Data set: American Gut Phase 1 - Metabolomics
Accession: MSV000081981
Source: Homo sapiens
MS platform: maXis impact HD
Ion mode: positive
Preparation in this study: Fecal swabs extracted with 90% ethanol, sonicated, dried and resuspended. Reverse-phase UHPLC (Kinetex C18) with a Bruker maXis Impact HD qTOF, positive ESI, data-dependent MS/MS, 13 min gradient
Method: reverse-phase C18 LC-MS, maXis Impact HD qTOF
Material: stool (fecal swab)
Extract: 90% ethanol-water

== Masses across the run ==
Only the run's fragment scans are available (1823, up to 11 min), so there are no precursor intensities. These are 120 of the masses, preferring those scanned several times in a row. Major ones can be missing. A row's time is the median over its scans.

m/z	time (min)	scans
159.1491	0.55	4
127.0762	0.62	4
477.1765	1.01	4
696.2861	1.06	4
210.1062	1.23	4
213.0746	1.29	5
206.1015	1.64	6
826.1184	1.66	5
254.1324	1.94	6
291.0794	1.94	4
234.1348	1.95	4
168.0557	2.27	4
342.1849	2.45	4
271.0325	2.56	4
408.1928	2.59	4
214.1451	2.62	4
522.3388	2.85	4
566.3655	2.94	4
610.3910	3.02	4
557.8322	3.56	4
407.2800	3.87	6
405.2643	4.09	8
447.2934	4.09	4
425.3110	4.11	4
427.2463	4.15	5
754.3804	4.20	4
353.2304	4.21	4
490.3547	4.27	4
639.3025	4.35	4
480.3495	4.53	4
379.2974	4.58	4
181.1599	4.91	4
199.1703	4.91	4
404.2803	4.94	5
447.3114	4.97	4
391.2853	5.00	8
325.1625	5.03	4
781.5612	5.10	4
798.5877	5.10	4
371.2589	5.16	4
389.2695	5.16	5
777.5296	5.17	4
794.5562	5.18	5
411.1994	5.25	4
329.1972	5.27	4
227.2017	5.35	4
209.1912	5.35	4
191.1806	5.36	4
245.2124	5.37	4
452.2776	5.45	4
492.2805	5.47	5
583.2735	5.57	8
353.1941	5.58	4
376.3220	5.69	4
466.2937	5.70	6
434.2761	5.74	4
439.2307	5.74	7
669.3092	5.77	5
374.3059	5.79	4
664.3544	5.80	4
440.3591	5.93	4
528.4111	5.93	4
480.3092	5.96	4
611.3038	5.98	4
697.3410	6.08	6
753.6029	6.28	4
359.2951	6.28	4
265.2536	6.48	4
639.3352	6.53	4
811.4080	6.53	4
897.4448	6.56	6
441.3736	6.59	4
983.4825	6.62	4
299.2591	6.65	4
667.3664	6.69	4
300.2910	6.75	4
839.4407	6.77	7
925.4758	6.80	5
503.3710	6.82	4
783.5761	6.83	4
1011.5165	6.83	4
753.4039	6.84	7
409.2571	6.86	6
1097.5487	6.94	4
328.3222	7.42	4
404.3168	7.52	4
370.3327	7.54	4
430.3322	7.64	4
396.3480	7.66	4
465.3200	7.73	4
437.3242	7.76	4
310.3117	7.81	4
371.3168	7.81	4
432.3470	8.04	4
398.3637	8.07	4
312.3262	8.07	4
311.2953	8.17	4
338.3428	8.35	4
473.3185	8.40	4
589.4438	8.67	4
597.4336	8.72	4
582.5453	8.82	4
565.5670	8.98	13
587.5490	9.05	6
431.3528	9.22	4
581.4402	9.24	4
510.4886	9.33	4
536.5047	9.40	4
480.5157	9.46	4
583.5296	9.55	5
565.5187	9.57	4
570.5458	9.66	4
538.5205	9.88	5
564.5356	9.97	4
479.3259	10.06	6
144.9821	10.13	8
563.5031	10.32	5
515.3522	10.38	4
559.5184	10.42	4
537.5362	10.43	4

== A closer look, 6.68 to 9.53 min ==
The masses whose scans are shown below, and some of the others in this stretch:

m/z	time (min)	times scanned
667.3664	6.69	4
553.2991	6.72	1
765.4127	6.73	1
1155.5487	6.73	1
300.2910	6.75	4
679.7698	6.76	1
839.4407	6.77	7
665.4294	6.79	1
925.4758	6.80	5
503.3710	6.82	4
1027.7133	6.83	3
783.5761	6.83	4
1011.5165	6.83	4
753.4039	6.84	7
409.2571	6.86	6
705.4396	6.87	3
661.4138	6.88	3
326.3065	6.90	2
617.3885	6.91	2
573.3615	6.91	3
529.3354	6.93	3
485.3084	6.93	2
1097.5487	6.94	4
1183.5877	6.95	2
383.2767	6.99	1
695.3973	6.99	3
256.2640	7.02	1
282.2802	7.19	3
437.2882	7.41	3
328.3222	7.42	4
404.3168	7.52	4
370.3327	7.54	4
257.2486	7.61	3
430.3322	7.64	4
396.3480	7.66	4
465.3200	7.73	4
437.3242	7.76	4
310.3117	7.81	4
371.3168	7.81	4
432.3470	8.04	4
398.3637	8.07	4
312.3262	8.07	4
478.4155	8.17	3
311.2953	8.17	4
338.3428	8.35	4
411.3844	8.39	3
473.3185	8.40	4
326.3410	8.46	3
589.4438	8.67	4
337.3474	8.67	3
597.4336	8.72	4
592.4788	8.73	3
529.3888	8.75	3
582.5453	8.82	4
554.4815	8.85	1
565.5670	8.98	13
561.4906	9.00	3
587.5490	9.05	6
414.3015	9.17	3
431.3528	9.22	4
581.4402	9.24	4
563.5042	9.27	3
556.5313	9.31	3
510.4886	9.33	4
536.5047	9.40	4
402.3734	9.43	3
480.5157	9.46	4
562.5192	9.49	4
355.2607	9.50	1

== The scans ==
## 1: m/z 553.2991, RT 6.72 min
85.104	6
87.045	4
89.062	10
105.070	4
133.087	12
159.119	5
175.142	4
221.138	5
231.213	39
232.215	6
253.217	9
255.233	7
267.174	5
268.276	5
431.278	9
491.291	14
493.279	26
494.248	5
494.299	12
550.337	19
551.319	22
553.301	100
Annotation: Precursor loses C2H4O2 to 493.279. Small ions: 159.119 C12H15+, 87.045 C4H7O2+. No formula scored well. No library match.

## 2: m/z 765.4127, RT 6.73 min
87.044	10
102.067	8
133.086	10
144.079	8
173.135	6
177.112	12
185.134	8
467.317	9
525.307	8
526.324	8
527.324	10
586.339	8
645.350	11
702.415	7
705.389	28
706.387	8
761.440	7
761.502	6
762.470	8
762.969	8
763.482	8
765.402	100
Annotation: Ion formula probably C38H62NaO14+. A better scan would help confirm this.
Annotated peaks:
87.044: C4H7O2+
177.112: C8H17O4+
185.134: C14H17+
765.402: C38H62NaO14+ (precursor)

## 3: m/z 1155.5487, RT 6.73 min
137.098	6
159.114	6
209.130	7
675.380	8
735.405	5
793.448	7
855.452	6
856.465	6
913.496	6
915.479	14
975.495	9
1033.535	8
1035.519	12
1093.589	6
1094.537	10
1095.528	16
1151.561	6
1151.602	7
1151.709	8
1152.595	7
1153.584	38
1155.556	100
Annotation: Precursor loses C2H4O2 to 1095.528, C6H12O6 to 975.495. No formula scored well. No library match.

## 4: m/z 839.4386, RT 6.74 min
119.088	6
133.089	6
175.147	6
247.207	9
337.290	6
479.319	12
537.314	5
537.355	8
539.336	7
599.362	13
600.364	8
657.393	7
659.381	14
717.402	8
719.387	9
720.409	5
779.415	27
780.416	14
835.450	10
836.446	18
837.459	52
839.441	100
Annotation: Ion formula probably C41H68NaO16+. A better scan would help confirm this.

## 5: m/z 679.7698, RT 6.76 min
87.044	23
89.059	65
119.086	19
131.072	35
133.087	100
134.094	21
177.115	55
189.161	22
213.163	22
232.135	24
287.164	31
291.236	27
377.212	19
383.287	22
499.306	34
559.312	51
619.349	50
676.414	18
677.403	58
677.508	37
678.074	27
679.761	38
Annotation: Small ions: 119.086 C9H11+, 89.059 C4H9O2+, 87.044 C4H7O2+. Often a marker: 89.059 (polyethylene glycol unit); isomers are possible. No formula scored well. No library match.

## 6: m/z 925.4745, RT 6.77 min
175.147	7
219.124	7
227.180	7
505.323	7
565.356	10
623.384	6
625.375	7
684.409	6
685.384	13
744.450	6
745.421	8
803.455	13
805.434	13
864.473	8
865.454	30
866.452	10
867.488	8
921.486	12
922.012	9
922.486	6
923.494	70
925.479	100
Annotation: Ion formula probably C45H74NaO18+. A better scan would help confirm this.

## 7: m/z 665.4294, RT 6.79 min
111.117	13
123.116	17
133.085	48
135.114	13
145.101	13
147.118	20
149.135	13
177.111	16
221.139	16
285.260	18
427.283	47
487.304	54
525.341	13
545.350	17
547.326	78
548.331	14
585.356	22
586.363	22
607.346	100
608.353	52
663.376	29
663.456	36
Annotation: Small ions: 147.118 C11H15+, 111.117 C8H15+. No formula scored well. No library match.

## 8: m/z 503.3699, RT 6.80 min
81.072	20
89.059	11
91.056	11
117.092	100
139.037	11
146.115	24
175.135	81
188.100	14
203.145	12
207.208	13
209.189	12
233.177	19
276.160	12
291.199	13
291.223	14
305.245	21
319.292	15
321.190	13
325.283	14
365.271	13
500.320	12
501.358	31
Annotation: Ion formula probably C31H51O5+. A better scan would help confirm this.
Annotated peaks:
81.072: C6H9+
91.056: C7H7+
117.092: C6H13O2+
175.135: C9H19O3+
203.145: C14H19O+
233.177: C12H25O4+
291.199: C18H27O3+
365.271: C22H37O4+

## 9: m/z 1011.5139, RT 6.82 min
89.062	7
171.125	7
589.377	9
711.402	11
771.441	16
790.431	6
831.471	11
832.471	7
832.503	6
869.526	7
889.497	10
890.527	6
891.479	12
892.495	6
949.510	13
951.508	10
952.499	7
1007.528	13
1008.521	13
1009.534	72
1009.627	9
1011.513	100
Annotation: Ion formula probably C49H80NaO20+. A better scan would help confirm this.

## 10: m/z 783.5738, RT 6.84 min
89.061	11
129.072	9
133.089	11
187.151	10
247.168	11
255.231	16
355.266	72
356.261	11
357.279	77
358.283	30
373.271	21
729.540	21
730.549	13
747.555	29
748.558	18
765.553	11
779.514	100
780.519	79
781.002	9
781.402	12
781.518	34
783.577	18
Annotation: Ion formula probably C48H79O8+. A better scan would help confirm this.

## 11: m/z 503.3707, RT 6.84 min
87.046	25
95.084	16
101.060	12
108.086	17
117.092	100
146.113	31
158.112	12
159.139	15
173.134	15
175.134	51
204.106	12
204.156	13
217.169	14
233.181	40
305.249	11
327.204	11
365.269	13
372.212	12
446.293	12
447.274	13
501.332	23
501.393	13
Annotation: Ion formula probably C31H51O5+. A better scan would help confirm this. Some main peaks are unassigned, so the spectrum may be mixed.

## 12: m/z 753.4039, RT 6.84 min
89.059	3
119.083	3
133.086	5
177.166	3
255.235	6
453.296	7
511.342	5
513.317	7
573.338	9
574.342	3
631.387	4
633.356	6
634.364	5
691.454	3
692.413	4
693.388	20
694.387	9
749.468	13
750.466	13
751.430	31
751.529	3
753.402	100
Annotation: Precursor loses C2H4O2 to 693.388, C6H12O6 to 573.338. Small ions: 89.059 C4H9O2+. No formula scored well. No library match.

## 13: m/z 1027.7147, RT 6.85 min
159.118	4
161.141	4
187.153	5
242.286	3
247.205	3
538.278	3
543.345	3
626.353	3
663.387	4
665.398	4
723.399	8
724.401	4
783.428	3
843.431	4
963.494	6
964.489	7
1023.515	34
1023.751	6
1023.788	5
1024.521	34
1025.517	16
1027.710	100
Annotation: Small ions: 161.141 C6H17N4O+, 159.118 C12H15+. No formula scored well. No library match.

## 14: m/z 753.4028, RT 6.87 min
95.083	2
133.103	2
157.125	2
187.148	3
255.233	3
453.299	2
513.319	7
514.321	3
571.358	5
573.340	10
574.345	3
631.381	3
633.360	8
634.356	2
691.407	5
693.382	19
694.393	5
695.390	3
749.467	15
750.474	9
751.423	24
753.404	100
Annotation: Precursor loses C2H4O2 to 693.382, C6H12O6 to 573.340. No formula scored well. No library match.

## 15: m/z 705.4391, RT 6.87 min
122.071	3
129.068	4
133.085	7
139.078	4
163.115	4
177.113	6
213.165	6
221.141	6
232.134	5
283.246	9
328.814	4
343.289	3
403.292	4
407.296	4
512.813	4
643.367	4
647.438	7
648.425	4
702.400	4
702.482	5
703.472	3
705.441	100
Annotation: Ion C34H66NaO13+, likely [M+Na]+ of C34H66O13; structure open. A better scan would help confirm this.
Annotated peaks:
177.113: C8H17O4+
221.141: C10H21O5+
283.246: C21H31+
343.289: C20H39O4+
705.441: C34H66NaO13+ (precursor)
Chance of each structure for C34H66O13 [M+Na]+:
CCCCCCCCCCCCCC(=O)OCCOCCOCCOCCOCCOCCOCCOCCOCCOCC(=O)O (in silico) 17%
something else 83%

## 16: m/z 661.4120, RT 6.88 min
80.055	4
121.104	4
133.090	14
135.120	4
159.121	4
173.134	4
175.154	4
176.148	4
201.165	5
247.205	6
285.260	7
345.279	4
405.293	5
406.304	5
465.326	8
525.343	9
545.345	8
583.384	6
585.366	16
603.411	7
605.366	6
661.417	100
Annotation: Ion formula probably C32H62NaO12+. A better scan would help confirm this.

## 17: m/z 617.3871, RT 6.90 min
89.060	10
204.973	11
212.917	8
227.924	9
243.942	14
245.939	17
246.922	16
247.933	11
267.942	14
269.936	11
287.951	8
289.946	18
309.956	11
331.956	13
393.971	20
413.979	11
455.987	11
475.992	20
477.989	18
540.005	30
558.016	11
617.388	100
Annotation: Ion formula probably C30H58NaO11+. A better scan would help confirm this. Some main peaks are unassigned, so the spectrum may be mixed.

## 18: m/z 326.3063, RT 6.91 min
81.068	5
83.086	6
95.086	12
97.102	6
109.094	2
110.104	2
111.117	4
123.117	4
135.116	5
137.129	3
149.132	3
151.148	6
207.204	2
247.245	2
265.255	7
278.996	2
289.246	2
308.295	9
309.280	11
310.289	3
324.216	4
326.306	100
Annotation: Ion formula C20H40NO2+; adduct and structure open.
Annotated peaks:
83.086: C6H11+
95.086: C7H11+
97.102: C7H13+
111.117: C8H15+
123.117: C9H15+
149.132: C11H17+
151.148: C11H19+
247.245: C18H31+
265.255: C18H33O+ (C2H7NO lost)
308.295: C20H38NO+ (H2O lost)
309.280: C20H37O2+ (NH3 lost)
326.306: C20H40NO2+ (precursor)

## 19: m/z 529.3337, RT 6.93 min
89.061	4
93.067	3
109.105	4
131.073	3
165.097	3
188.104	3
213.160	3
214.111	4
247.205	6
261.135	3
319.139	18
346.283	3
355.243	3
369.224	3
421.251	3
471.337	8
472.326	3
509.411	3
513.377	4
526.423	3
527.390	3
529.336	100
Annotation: Ion formula C26H50NaO9+; adduct and structure open. A better scan would help confirm this.

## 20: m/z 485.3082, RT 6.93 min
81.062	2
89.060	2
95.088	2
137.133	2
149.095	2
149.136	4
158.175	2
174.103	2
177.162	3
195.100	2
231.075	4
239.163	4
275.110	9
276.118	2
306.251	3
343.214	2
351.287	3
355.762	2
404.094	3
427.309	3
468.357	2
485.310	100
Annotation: Ion C24H46NaO8+, likely [M+Na]+ of C24H46O8; structure open. A better scan would help confirm this.
Annotated peaks:
89.060: C4H9O2+
137.133: C10H17+
149.095: C8H14NaO+
195.100: C9H16NaO3+
275.110: C10H20NaO7+
351.287: C20H40NaO3+
485.310: C24H46NaO8+ (precursor)
Chance of each structure for C24H46O8 [M+Na]+:
CCCCCCCCCCCCCC(=O)OCCOCCOCCOCCOCC(=O)O (in silico) 17%
something else 83%

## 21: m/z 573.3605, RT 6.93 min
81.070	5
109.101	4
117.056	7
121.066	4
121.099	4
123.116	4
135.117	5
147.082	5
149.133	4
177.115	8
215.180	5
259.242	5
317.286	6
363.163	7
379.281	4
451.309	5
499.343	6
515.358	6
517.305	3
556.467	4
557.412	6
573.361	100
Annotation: Ion C28H54NaO10+, likely [M+Na]+ of C28H54O10; structure open. A better scan would help confirm this.
Annotated peaks:
81.070: C6H9+
109.101: C8H13+
117.056: C5H9O3+
121.066: C8H9O+
135.117: C10H15+
147.082: C10H11O+
149.133: C11H17+
177.115: C8H17O4+
317.286: C20H38NaO+
363.163: C14H28NaO9+
379.281: C21H40NaO4+
517.305: C24H46NaO10+ (C4H8 lost)
573.361: C28H54NaO10+ (precursor)
Chance of each structure for C28H54O10 [M+Na]+:
CCCCCCCCCCCCCC(=O)OCCOCCOCCOCCOCCOCCOCC(=O)O (in silico) 18%
something else 82%

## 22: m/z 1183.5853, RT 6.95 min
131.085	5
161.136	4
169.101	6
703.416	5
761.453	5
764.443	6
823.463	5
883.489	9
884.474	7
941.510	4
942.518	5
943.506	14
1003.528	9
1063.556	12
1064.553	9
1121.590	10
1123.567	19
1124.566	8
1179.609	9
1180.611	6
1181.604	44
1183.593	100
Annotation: Precursor loses C2H4O2 to 1123.567, C6H12O6 to 1003.528. No formula scored well. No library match.

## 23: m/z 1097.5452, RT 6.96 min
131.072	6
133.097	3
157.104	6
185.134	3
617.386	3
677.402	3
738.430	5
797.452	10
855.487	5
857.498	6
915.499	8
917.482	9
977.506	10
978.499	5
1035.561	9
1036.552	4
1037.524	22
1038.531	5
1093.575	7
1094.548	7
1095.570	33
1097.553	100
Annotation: Ion formula probably C53H86NaO22+. A better scan would help confirm this.
Annotated peaks:
131.072: C6H11O3+
157.104: C12H13+
185.134: C14H17+
1035.561: C52H84NaO19+ (CH2O3 lost)
1097.553: C53H86NaO22+ (precursor)

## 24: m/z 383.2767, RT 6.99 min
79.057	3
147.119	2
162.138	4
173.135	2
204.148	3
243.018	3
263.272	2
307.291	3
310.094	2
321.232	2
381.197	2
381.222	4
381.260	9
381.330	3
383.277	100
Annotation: Ion formula probably C20H40NaO5+. This ion alone may not settle the call.

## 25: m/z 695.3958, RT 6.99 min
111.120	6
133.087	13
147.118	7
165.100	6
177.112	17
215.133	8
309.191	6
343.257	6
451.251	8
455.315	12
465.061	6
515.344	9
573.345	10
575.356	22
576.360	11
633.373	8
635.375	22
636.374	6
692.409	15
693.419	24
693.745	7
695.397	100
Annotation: Ion formula probably C35H60NaO12+. A better scan would help confirm this.

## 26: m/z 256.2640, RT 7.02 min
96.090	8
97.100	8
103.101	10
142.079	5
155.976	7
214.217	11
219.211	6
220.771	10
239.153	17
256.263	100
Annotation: Ion formula C16H34NO+; adduct and structure open. A better scan would help confirm this.

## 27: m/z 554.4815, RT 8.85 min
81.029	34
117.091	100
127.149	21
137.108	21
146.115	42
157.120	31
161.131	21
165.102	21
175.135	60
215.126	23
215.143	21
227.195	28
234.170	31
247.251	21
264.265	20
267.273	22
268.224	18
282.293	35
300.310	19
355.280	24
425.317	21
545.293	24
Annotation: Small ions: 137.108 C8H13N2+, 127.149 C9H19+. No formula scored well. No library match.

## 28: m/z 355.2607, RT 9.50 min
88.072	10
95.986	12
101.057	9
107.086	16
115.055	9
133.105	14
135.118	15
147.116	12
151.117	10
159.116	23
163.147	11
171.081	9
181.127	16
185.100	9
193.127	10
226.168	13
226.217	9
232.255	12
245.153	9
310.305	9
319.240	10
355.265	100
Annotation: Ion formula probably C24H35O2+. A better scan would help confirm this.

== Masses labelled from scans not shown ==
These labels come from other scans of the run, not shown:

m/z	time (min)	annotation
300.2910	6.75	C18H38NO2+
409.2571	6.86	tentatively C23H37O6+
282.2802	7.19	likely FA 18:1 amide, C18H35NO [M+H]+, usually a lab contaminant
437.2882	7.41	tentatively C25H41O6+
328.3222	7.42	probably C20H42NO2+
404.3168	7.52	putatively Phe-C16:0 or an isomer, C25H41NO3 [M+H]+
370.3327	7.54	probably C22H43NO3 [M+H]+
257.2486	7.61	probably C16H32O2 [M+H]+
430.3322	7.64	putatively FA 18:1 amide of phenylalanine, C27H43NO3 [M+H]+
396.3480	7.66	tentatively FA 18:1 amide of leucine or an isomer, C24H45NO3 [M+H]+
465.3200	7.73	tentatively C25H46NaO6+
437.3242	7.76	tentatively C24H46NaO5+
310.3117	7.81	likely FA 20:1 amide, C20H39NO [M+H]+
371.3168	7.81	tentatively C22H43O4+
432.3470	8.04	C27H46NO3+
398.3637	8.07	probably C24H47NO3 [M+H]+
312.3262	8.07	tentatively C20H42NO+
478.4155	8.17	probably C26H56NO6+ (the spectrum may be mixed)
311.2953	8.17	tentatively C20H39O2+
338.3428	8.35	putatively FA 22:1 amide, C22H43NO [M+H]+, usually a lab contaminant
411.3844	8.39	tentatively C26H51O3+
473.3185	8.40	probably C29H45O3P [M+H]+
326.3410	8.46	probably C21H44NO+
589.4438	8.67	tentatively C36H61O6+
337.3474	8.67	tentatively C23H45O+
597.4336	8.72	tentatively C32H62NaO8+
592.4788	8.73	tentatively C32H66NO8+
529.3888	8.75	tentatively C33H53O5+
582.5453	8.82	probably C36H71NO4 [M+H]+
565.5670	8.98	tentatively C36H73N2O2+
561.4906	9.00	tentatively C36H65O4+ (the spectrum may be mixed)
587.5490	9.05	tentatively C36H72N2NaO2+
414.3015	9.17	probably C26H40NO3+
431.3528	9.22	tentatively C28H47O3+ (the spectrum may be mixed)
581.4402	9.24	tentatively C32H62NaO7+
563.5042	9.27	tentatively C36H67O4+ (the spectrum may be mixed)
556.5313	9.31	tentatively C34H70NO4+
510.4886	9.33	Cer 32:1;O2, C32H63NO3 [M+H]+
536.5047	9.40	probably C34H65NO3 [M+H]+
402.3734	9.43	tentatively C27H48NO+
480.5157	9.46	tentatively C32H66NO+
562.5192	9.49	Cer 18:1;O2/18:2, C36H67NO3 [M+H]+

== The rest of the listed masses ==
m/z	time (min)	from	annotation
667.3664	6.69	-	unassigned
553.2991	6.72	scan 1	unassigned
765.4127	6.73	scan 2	tentatively C38H62NaO14+
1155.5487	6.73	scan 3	unassigned
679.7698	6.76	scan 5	unassigned
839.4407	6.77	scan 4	tentatively C41H68NaO16+
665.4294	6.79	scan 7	unassigned
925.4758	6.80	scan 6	tentatively C45H74NaO18+
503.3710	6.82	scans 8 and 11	tentatively C31H51O5+
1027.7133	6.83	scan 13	unassigned
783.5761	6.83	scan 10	tentatively C48H79O8+
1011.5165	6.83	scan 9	tentatively C49H80NaO20+
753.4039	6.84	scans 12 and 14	unassigned
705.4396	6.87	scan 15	probably C34H66O13 [M+Na]+, in a PEG-type series, so probably a contaminant
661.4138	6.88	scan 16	tentatively C32H62NaO12+, in a PEG-type series, so probably a contaminant
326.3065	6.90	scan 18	C20H40NO2+
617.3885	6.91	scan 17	tentatively C30H58NaO11+ (the spectrum may be mixed), in a PEG-type series, so probably a contaminant
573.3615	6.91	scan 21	probably C28H54O10 [M+Na]+, in a PEG-type series, so probably a contaminant
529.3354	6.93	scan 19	probably C26H50NaO9+, in a PEG-type series, so probably a contaminant
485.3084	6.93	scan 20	probably C24H46O8 [M+Na]+, in a PEG-type series, so probably a contaminant
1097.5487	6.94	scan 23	tentatively C53H86NaO22+
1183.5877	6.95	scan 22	unassigned
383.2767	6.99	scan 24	tentatively C20H40NaO5+
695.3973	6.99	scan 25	tentatively C35H60NaO12+
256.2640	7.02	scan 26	probably C16H34NO+
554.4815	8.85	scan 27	unassigned
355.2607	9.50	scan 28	tentatively C24H35O2+